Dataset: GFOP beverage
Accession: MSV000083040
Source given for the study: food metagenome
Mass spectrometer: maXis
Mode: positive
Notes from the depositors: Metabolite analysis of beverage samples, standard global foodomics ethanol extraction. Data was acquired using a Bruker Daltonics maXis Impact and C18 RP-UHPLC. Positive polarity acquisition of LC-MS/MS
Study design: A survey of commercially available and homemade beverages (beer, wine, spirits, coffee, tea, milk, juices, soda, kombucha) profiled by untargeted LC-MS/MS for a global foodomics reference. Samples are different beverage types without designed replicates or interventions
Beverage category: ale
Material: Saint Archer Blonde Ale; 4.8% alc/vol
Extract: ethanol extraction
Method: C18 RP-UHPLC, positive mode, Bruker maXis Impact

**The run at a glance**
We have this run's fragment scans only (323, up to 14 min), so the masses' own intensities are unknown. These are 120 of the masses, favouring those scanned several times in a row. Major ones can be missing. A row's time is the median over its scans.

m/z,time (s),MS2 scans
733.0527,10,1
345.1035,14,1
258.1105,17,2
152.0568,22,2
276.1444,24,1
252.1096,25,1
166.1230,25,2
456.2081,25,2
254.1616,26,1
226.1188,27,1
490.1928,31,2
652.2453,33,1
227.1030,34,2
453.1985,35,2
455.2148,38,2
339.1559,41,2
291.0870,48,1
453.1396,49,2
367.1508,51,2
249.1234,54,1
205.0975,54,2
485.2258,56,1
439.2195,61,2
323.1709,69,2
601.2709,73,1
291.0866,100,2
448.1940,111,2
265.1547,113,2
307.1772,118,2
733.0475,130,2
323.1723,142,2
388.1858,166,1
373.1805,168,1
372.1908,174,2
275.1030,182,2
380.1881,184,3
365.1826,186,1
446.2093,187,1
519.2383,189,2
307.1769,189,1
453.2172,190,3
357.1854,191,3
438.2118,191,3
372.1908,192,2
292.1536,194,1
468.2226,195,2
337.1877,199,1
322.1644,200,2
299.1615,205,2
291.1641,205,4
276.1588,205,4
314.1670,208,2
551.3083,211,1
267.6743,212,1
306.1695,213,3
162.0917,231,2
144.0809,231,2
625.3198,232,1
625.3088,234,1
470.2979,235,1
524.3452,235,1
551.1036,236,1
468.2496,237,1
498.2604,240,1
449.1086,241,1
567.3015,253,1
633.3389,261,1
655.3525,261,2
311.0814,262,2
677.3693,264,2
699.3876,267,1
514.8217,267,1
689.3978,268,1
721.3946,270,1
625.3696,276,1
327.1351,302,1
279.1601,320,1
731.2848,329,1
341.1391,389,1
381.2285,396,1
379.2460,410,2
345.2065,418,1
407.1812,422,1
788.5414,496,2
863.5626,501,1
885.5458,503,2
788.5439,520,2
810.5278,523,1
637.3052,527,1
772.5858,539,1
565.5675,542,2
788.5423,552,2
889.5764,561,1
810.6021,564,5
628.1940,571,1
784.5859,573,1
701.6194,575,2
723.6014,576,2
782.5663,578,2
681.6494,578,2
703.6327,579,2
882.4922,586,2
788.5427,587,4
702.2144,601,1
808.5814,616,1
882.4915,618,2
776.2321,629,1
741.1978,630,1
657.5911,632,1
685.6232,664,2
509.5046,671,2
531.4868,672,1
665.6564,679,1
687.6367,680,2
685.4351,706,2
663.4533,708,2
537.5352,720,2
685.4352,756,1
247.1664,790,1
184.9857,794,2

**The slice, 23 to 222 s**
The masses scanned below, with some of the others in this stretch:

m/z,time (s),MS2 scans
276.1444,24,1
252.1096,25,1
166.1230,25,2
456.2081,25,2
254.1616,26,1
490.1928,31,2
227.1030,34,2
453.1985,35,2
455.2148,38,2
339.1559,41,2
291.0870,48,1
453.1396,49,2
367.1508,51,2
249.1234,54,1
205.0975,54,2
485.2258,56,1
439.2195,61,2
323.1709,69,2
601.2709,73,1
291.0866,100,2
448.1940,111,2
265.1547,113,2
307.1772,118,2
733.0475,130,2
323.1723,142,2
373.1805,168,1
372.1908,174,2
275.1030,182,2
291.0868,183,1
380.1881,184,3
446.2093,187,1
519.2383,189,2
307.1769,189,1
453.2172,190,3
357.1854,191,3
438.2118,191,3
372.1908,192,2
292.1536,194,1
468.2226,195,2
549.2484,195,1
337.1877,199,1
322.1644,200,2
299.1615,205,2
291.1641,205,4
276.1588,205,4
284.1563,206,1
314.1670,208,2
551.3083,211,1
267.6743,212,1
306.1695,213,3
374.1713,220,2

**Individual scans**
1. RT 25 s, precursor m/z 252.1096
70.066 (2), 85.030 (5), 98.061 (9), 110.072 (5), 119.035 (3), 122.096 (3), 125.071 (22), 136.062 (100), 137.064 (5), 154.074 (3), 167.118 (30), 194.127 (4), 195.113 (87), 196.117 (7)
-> [M+H]+ of C10H13N5O3; a weak lead is Deoxyadenosine, Nc1ncnc2c1ncn2C1CC(O)C(CO)O1 or something close to it. Estimated probability 0.66.
Assigned peaks: 195.113 = C8H13N5O+• | 167.118 = C7H13N5+• | 136.062 = C5H6N5+ | 125.071 = C6H9N2O+ | 110.072 = C5H8N3+
Chance of each structure for C10H13N5O3 [M+H]+: Deoxyadenosine, Nc1ncnc2c1ncn2C1CC(O)C(CO)O1 (40%) | 5'-deoxyadenosine, CC1OC(n2cnc3c(N)ncnc32)C(O)C1O (6%) | cordycepin, Nc1ncnc2c1ncn2C1OC(CO)CC1O (5%) | other (49%)

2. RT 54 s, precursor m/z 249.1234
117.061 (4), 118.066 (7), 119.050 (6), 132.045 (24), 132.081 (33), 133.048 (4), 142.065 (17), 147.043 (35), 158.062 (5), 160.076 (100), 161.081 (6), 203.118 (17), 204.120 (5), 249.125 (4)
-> C13H17N2O3+; most likely C13H16N2O3 as [M+H]+. No structure assigned. Estimated probability 0.87. Class: Indoles and derivatives.
Assigned peaks: 249.125 = precursor | 203.118 = C12H15N2O+ (CH2O2 lost) | 160.076 = C10H10NO+ (C3H7NO2 lost) | 142.065 = C10H8N+ | 132.081 = C9H10N+ | 132.045 = C8H6NO+ | 119.050 = C8H7O+ | 118.066 = C8H8N+
Chance of each structure for C13H16N2O3 [M+H]+: CC(NCCc1c[nH]c2ccc(O)cc12)C(=O)O (13%) | CC(O)C(=O)NCCc1c[nH]c2ccc(O)cc12 (in silico) (7%) | other (80%)

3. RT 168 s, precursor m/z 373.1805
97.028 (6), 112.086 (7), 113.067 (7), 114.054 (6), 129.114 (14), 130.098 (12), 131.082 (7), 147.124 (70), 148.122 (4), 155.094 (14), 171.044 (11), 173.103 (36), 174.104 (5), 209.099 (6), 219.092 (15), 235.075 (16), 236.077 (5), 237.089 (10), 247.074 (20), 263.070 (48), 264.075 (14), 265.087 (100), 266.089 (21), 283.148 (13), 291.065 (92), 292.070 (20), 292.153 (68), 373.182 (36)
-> Small ions: 173.103 C6H13N4O2+, 147.124 C5H15N4O+, 131.082 C5H11N2O2+, 130.098 C5H12N3O+.

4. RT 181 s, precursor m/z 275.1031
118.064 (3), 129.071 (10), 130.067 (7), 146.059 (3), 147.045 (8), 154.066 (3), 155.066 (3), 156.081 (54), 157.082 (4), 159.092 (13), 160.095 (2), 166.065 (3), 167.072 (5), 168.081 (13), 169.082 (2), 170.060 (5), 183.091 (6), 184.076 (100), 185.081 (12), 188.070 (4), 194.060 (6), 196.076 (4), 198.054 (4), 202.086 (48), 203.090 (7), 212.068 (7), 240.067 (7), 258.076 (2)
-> Level 4: C14H14N2O4 | [M+H]+.
Assigned peaks: 202.086 = C12H12NO2+ (C2H3NO2 lost) | 194.060 = C13H8NO+ | 184.076 = C12H10NO+ (C2H5NO3 lost) | 183.091 = C12H11N2+ (C2H4O4 lost) | 170.060 = C11H8NO+ | 168.081 = C12H10N+ | 159.092 = C10H11N2+ | 156.081 = C11H10N+ | 147.045 = C9H7O2+ | 129.071 = C10H9+

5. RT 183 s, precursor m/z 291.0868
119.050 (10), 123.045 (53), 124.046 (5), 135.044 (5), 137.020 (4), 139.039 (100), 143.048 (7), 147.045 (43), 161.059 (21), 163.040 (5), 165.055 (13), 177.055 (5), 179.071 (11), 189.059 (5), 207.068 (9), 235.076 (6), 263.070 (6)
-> Likely epicatechin, Oc1cc(O)c2c(c1)OC(c1ccc(O)c(O)c1)C(O)C2 or a close isomer (C15H14O6, [M+H]+). Estimated probability 0.85. Class: Flavonoids.
Assigned peaks: 179.071 = C10H11O3+ | 177.055 = C10H9O3+ | 165.055 = C9H9O3+ | 163.040 = C9H7O3+ | 161.059 = C10H9O2+ | 147.045 = C9H7O2+ | 139.039 = C7H7O3+ | 135.044 = C8H7O2+ | 123.045 = C7H7O2+ | 119.050 = C8H7O+
Chance of each structure for C15H14O6 [M+H]+: epicatechin, Oc1cc(O)c2c(c1)OC(c1ccc(O)c(O)c1)C(O)C2 (47%) | other (53%)

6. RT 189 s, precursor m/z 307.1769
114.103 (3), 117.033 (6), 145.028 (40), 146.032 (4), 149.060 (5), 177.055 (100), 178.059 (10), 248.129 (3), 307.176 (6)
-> [M+H]+ of Feruloyl agmatine (C15H22N4O3); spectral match. COc1cc(C=CC(=O)NCCCCN=C(N)N)ccc1O. Belongs to Cinnamic acids and derivatives.
Assigned peaks: 307.176 = precursor | 248.129 = C14H18NO3+ from *CCCCNC(=O)C=Cc1ccc(O)c(OC)c1 | 177.055 = C10H9O3+ feruloyl acylium | 149.060 = C9H9O2+ from *C=Cc1ccc(O)c(OC)c1 | 145.028 = C9H5O2+ | 117.033 = C8H5O+ | 114.103 = C5H12N3+ from *CCCCN=C(N)N

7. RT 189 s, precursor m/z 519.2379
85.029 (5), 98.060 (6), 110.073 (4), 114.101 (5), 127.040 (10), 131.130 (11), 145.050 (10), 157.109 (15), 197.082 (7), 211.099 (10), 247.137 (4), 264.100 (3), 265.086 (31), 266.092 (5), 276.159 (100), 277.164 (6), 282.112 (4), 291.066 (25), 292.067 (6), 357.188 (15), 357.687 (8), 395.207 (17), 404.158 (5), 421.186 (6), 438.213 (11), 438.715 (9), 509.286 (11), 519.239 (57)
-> Small ions: 157.109 C6H13N4O+, 131.130 C5H15N4+, 127.040 C6H7O3+, 98.060 C5H8NO+, 85.029 C4H5O2+.

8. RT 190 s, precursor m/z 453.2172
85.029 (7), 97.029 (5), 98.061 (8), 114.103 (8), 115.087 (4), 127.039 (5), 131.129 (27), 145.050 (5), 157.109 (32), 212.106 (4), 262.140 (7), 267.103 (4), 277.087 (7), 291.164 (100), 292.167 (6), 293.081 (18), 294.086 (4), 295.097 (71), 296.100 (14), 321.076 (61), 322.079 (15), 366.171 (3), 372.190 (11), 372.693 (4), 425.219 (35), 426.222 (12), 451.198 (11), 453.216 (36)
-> Losses from the precursor: C6H10O5 to 291.164. Small ions: 157.109 C6H13N4O+, 131.129 C5H15N4+, 98.061 C5H8NO+, 85.029 C4H5O2+.

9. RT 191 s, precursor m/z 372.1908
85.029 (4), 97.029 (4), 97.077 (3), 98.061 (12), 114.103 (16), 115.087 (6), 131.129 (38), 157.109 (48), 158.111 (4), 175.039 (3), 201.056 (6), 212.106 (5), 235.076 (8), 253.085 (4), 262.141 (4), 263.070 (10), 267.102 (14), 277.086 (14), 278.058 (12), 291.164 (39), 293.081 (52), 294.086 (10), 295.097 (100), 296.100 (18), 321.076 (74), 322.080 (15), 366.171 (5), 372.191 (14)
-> Small ions: 157.109 C6H13N4O+, 131.129 C5H15N4+, 115.087 C5H11N2O+, 114.103 C5H12N3+, 98.061 C5H8NO+.

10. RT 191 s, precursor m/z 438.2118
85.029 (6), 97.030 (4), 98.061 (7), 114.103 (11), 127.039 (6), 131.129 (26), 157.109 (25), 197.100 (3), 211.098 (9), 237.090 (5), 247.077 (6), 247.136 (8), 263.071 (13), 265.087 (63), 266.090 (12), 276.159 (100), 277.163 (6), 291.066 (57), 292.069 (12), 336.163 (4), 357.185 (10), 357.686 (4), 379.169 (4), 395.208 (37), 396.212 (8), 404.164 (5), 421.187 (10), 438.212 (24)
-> Losses from the precursor: C6H10O5 to 276.159. Small ions: 131.129 C5H15N4+, 127.039 C6H7O3+, 98.061 C5H8NO+, 85.029 C4H5O2+.

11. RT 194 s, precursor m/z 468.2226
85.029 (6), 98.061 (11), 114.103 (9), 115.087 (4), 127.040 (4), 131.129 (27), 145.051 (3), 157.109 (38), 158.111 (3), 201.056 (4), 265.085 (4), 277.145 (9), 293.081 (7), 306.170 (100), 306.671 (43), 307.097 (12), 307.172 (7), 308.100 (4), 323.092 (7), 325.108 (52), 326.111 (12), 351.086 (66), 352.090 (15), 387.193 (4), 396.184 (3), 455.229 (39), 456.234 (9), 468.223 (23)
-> Losses from the precursor: C6H10O5 to 306.170. Small ions: 157.109 C6H13N4O+, 131.129 C5H15N4+, 114.103 C5H12N3+, 98.061 C5H8NO+, 85.029 C4H5O2+.

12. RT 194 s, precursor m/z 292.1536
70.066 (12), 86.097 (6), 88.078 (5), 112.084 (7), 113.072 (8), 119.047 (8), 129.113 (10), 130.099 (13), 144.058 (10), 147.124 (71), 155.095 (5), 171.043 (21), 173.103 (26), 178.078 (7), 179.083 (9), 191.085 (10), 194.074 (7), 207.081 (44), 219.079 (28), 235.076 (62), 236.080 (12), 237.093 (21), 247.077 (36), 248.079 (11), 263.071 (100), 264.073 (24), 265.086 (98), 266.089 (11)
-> Small ions: 173.103 C6H13N4O2+, 147.124 C5H15N4O+, 129.113 C5H13N4+, 70.066 C4H8N+.

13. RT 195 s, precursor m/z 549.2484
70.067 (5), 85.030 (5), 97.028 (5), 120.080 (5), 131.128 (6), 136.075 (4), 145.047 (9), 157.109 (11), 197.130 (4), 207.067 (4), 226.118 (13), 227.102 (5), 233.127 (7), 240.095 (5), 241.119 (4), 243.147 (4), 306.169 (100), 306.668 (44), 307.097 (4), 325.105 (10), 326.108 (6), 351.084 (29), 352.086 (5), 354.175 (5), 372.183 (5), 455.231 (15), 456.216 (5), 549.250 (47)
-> Small ions: 157.109 C6H13N4O+, 97.028 C5H5O2+.

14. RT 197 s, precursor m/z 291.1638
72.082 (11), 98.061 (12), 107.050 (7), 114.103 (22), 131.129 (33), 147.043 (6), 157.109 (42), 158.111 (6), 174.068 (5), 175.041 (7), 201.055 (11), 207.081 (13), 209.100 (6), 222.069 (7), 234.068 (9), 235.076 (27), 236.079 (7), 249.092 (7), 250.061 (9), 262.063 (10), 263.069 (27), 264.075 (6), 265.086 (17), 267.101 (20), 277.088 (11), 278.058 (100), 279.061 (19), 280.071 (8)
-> Small ions: 131.129 C5H15N4+.

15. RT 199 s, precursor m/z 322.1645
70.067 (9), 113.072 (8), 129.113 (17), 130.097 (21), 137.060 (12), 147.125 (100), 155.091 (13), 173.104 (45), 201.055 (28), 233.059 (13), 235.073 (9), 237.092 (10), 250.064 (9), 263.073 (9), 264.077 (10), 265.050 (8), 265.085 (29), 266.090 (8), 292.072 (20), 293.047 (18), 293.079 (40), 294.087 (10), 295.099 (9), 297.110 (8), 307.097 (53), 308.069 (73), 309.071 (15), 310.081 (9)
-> Small ions: 147.125 C5H15N4O+, 137.060 C8H9O2+, 129.113 C5H13N4+.

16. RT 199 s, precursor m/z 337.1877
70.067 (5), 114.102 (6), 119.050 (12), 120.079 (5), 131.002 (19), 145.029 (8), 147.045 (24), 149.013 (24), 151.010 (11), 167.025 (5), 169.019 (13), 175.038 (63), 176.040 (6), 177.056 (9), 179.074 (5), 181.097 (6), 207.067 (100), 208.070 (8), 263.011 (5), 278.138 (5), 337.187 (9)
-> Ion formula probably C16H25N4O4+. This spectrum alone may not be enough to confirm it.

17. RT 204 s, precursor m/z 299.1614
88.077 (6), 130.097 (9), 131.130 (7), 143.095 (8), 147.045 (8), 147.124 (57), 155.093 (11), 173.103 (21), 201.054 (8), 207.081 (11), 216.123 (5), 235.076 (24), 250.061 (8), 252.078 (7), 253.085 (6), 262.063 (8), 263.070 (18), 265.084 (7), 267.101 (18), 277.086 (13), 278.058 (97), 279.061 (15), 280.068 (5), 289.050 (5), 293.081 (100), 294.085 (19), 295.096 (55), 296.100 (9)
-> Small ions: 155.093 C6H11N4O+, 147.124 C5H15N4O+, 131.130 C5H15N4+.

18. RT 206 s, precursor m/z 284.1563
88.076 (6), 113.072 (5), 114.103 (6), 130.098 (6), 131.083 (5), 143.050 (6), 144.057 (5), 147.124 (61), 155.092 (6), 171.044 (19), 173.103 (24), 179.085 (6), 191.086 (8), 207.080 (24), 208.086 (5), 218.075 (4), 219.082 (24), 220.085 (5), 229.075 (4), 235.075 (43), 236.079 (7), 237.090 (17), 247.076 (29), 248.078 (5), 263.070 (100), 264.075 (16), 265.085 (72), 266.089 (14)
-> Small ions: 147.124 C5H15N4O+, 114.103 C5H12N3+, 88.076 C4H10NO+.

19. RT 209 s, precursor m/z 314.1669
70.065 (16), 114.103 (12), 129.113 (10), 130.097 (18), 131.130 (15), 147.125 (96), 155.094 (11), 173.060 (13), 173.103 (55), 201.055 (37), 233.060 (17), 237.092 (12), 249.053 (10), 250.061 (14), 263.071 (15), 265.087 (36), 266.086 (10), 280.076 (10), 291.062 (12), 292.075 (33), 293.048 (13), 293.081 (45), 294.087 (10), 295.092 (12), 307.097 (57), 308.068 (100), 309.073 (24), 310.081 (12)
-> Small ions: 147.125 C5H15N4O+, 131.130 C5H15N4+, 130.097 C5H12N3O+, 114.103 C5H12N3+, 70.065 C4H8N+. Possible markers: 70.065 (proline immonium).

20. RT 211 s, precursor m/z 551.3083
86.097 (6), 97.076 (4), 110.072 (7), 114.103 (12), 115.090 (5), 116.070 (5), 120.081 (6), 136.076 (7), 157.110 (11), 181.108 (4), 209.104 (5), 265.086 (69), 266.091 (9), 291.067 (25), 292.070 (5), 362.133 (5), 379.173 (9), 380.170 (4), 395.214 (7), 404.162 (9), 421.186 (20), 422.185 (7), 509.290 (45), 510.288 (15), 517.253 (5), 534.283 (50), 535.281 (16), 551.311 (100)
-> Tentatively Hordatine A, NC(N)=NCCCCNC(=O)C=Cc1ccc2c(c1)C(C(=O)NCCCCN=C(N)N)C(c1ccc(O)cc1)O2 (C28H38N8O4, [M+H]+). Estimated probability 0.66. Class: 2-arylbenzofuran flavonoids.
Assigned peaks: 551.311 = precursor | 534.283 = C28H36N7O4+ (NH3 lost) | 509.290 = C27H37N6O4+ (CH2N2 lost) | 421.186 = C21H23N7O3+• | 404.162 = C23H22N3O4+ | 395.214 = C16H27N8O4+ | 209.104 = C9H13N4O2+ | 181.108 = C8H13N4O+ | 136.076 = C8H10NO+ | 120.081 = C8H10N+ | 116.070 = C5H10NO2+ | 114.103 = C5H12N3+ | 110.072 = C5H8N3+ | 97.076 = C5H9N2+ | 86.097 = C5H12N+
Chance of each structure for C28H38N8O4 [M+H]+: Hordatine A, NC(N)=NCCCCNC(=O)C=Cc1ccc2c(c1)C(C(=O)NCCCCN=C(N)N)C(c1ccc(O)cc1)O2 (66%) | NNC=NCCCCNC(=O)C=Cc1ccc2c(c1)C(C(=O)NCCCCN=CNN)C(c1ccc(O)cc1)O2 (4%) | other (30%)

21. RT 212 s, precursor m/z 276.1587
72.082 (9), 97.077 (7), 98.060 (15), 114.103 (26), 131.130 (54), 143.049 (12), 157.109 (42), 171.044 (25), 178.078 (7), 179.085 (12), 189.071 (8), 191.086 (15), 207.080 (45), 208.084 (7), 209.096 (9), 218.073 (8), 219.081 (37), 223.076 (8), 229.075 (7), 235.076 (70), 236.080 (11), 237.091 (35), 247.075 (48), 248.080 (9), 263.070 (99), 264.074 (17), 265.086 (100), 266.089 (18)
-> Small ions: 157.109 C6H13N4O+, 131.130 C5H15N4+, 98.060 C5H8NO+, 97.077 C5H9N2+.

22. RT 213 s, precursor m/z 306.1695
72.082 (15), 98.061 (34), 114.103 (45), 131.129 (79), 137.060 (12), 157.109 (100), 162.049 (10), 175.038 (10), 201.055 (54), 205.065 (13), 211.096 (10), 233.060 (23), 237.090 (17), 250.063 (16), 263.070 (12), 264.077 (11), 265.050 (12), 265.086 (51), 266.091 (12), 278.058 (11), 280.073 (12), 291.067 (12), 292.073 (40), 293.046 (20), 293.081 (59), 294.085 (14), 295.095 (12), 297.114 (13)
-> Small ions: 157.109 C6H13N4O+, 131.129 C5H15N4+, 114.103 C5H12N3+, 98.061 C5H8NO+.

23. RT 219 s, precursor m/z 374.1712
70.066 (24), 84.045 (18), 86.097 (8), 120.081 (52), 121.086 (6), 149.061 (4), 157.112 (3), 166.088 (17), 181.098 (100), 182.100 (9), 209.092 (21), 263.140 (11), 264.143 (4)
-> C19H24N3O5+; most likely C19H23N3O5 as [M+H]+. No structure assigned. Estimated probability 0.73.
Assigned peaks: 263.140 = C14H19N2O3+ | 209.092 = C10H13N2O3+ | 181.098 = C9H13N2O2+ | 120.081 = C8H10N+ | 86.097 = C5H12N+ | 84.045 = C4H6NO+ | 70.066 = C4H8N+
Chance of each structure for C19H23N3O5 [M+H]+: O=C1CCC(C(=O)N2CCCC2C(=O)NC(Cc2ccccc2)C(=O)O)N1 (in silico) (12%) | O=C1CCC(C(=O)NC(Cc2ccccc2)C(=O)N2CCCC2C(=O)O)N1 (5%) | other (83%)

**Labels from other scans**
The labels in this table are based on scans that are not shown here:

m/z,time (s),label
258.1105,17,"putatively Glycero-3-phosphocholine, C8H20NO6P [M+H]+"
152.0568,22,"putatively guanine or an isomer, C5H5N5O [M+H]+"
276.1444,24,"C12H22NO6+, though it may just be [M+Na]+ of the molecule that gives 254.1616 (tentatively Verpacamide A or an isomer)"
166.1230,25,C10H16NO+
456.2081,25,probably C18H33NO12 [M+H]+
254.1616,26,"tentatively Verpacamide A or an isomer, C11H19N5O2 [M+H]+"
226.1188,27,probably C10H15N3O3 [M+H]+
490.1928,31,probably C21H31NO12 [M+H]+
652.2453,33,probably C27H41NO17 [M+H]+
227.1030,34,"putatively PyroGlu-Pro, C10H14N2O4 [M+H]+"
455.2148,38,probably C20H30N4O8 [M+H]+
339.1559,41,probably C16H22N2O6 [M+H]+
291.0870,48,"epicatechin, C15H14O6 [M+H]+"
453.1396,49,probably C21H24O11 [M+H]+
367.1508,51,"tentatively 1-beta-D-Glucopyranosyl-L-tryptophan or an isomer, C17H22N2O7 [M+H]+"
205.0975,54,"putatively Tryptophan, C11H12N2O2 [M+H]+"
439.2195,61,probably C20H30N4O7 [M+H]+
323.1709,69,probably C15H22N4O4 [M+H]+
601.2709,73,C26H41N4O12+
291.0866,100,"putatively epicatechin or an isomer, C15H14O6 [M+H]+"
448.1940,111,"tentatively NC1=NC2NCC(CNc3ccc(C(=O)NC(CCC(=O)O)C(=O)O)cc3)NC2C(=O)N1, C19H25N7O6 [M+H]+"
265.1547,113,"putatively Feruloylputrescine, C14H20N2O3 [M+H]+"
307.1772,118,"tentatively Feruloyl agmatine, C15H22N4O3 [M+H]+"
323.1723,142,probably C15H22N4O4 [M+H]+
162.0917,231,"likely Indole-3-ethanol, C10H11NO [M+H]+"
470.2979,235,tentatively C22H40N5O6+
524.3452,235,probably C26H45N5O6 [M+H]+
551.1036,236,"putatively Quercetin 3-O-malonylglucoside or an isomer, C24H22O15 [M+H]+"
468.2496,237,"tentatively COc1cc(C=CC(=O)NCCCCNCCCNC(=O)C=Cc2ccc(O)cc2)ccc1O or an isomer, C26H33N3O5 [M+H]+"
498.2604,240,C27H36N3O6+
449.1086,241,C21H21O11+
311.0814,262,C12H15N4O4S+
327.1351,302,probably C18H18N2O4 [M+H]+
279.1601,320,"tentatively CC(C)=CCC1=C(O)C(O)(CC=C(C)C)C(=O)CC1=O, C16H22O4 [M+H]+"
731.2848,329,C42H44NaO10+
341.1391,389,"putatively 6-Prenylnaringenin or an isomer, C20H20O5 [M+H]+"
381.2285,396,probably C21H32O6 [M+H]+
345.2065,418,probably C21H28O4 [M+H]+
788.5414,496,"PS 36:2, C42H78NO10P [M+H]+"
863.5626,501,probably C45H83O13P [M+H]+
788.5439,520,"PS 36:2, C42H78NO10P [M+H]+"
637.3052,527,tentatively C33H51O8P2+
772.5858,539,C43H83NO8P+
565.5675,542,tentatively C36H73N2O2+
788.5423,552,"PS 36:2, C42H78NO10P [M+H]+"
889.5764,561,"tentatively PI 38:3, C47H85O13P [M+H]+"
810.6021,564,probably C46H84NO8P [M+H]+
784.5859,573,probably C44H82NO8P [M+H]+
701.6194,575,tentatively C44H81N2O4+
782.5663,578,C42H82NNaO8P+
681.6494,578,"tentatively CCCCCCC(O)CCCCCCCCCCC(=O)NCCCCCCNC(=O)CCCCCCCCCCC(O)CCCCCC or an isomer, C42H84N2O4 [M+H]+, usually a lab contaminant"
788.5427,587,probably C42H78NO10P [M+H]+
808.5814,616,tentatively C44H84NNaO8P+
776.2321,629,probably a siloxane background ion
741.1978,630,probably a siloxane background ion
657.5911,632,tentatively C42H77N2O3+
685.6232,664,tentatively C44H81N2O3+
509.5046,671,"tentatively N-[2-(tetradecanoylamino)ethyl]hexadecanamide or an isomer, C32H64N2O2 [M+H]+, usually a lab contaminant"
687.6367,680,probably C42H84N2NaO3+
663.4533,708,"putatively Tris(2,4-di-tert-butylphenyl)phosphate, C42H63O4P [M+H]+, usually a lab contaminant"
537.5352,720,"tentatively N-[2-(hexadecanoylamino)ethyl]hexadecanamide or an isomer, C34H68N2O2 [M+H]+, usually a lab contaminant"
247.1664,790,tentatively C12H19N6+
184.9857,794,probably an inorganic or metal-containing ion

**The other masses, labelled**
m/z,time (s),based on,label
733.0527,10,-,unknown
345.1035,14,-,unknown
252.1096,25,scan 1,"tentatively Deoxyadenosine or an isomer, C10H13N5O3 [M+H]+"
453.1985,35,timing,probably [2M+H]+ of the molecule that gives 227.1030 (putatively PyroGlu-Pro)
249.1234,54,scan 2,probably C13H16N2O3 [M+H]+
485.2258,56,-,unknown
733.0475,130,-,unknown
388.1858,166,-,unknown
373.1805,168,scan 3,unknown
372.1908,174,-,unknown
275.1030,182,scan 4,probably C14H14N2O4 [M+H]+
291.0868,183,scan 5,"likely epicatechin or an isomer, C15H14O6 [M+H]+"
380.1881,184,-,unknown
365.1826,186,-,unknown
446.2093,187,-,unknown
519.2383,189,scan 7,unknown
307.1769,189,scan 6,"putatively Feruloyl agmatine, C15H22N4O3 [M+H]+"
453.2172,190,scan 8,unknown
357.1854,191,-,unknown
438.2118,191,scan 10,unknown
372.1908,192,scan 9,unknown
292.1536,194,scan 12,unknown
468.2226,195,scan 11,unknown
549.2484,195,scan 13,unknown
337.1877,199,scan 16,tentatively C16H25N4O4+
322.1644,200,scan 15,unknown
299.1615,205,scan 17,unknown
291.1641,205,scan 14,unknown
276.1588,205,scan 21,unknown
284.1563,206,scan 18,unknown
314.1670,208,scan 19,unknown
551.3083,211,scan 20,"tentatively Hordatine A, C28H38N8O4 [M+H]+"
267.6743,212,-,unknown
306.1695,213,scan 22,unknown
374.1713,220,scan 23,probably C19H23N3O5 [M+H]+
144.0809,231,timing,probably [M+H-H2O]+ of the molecule that gives 162.0917 (likely Indole-3-ethanol)
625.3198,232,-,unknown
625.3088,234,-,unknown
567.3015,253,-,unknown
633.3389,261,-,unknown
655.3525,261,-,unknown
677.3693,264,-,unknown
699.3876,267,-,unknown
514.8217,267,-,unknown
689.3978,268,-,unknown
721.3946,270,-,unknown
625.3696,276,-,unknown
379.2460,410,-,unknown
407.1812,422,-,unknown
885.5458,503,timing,probably [M+Na]+ of the molecule that gives 863.5626 (C45H83O13P)
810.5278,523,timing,probably [M+Na]+ of the molecule that gives 788.5439 (PS 36:2)
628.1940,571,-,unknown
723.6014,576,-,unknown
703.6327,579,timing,"probably [M+Na]+ of the molecule that gives 681.6494 (C42H84N2O4), usually a lab contaminant"
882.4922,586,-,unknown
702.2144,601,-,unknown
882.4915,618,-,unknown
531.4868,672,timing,"probably [M+Na]+ of the molecule that gives 509.5046 (C32H64N2O2), usually a lab contaminant"
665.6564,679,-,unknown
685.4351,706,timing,"probably [M+Na]+ of the molecule that gives 663.4533 (putatively Tris(2,4-di-tert-butylphenyl)phosphate), usually a lab contaminant"
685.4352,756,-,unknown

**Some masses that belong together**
- At 34 s, 2 masses probably come from one molecule, putatively PyroGlu-Pro (C10H14N2O4): 227.1030 [M+H]+ and 453.1985 [2M+H]+.
- At 231 s, 2 masses probably come from one molecule, likely Indole-3-ethanol (C10H11NO): 162.0917 [M+H]+ and 144.0809 [M+H-H2O]+.
- At 501 s, 2 masses probably come from one molecule, C45H83O13P: 863.5626 [M+H]+ and 885.5458 [M+Na]+.
- At 520 s, 2 masses probably come from one molecule, PS 36:2 (C42H78NO10P): 788.5439 [M+H]+ and 810.5278 [M+Na]+.
- At 578 s, 2 masses probably come from one molecule, tentatively CCCCCCC(O)CCCCCCCCCCC(=O)NCCCCCCNC(=O)CCCCCCCCCCC(O)CCCCCC or an isomer (C42H84N2O4), usually a lab contaminant: 681.6494 [M+H]+ and 703.6327 [M+Na]+.
- At 671 s, 2 masses probably come from one molecule, tentatively N-[2-(tetradecanoylamino)ethyl]hexadecanamide or an isomer (C32H64N2O2), usually a lab contaminant: 509.5046 [M+H]+ and 531.4868 [M+Na]+.
- At 708 s, 2 masses probably come from one molecule, putatively Tris(2,4-di-tert-butylphenyl)phosphate (C42H63O4P), usually a lab contaminant: 663.4533 [M+H]+ and 685.4351 [M+Na]+.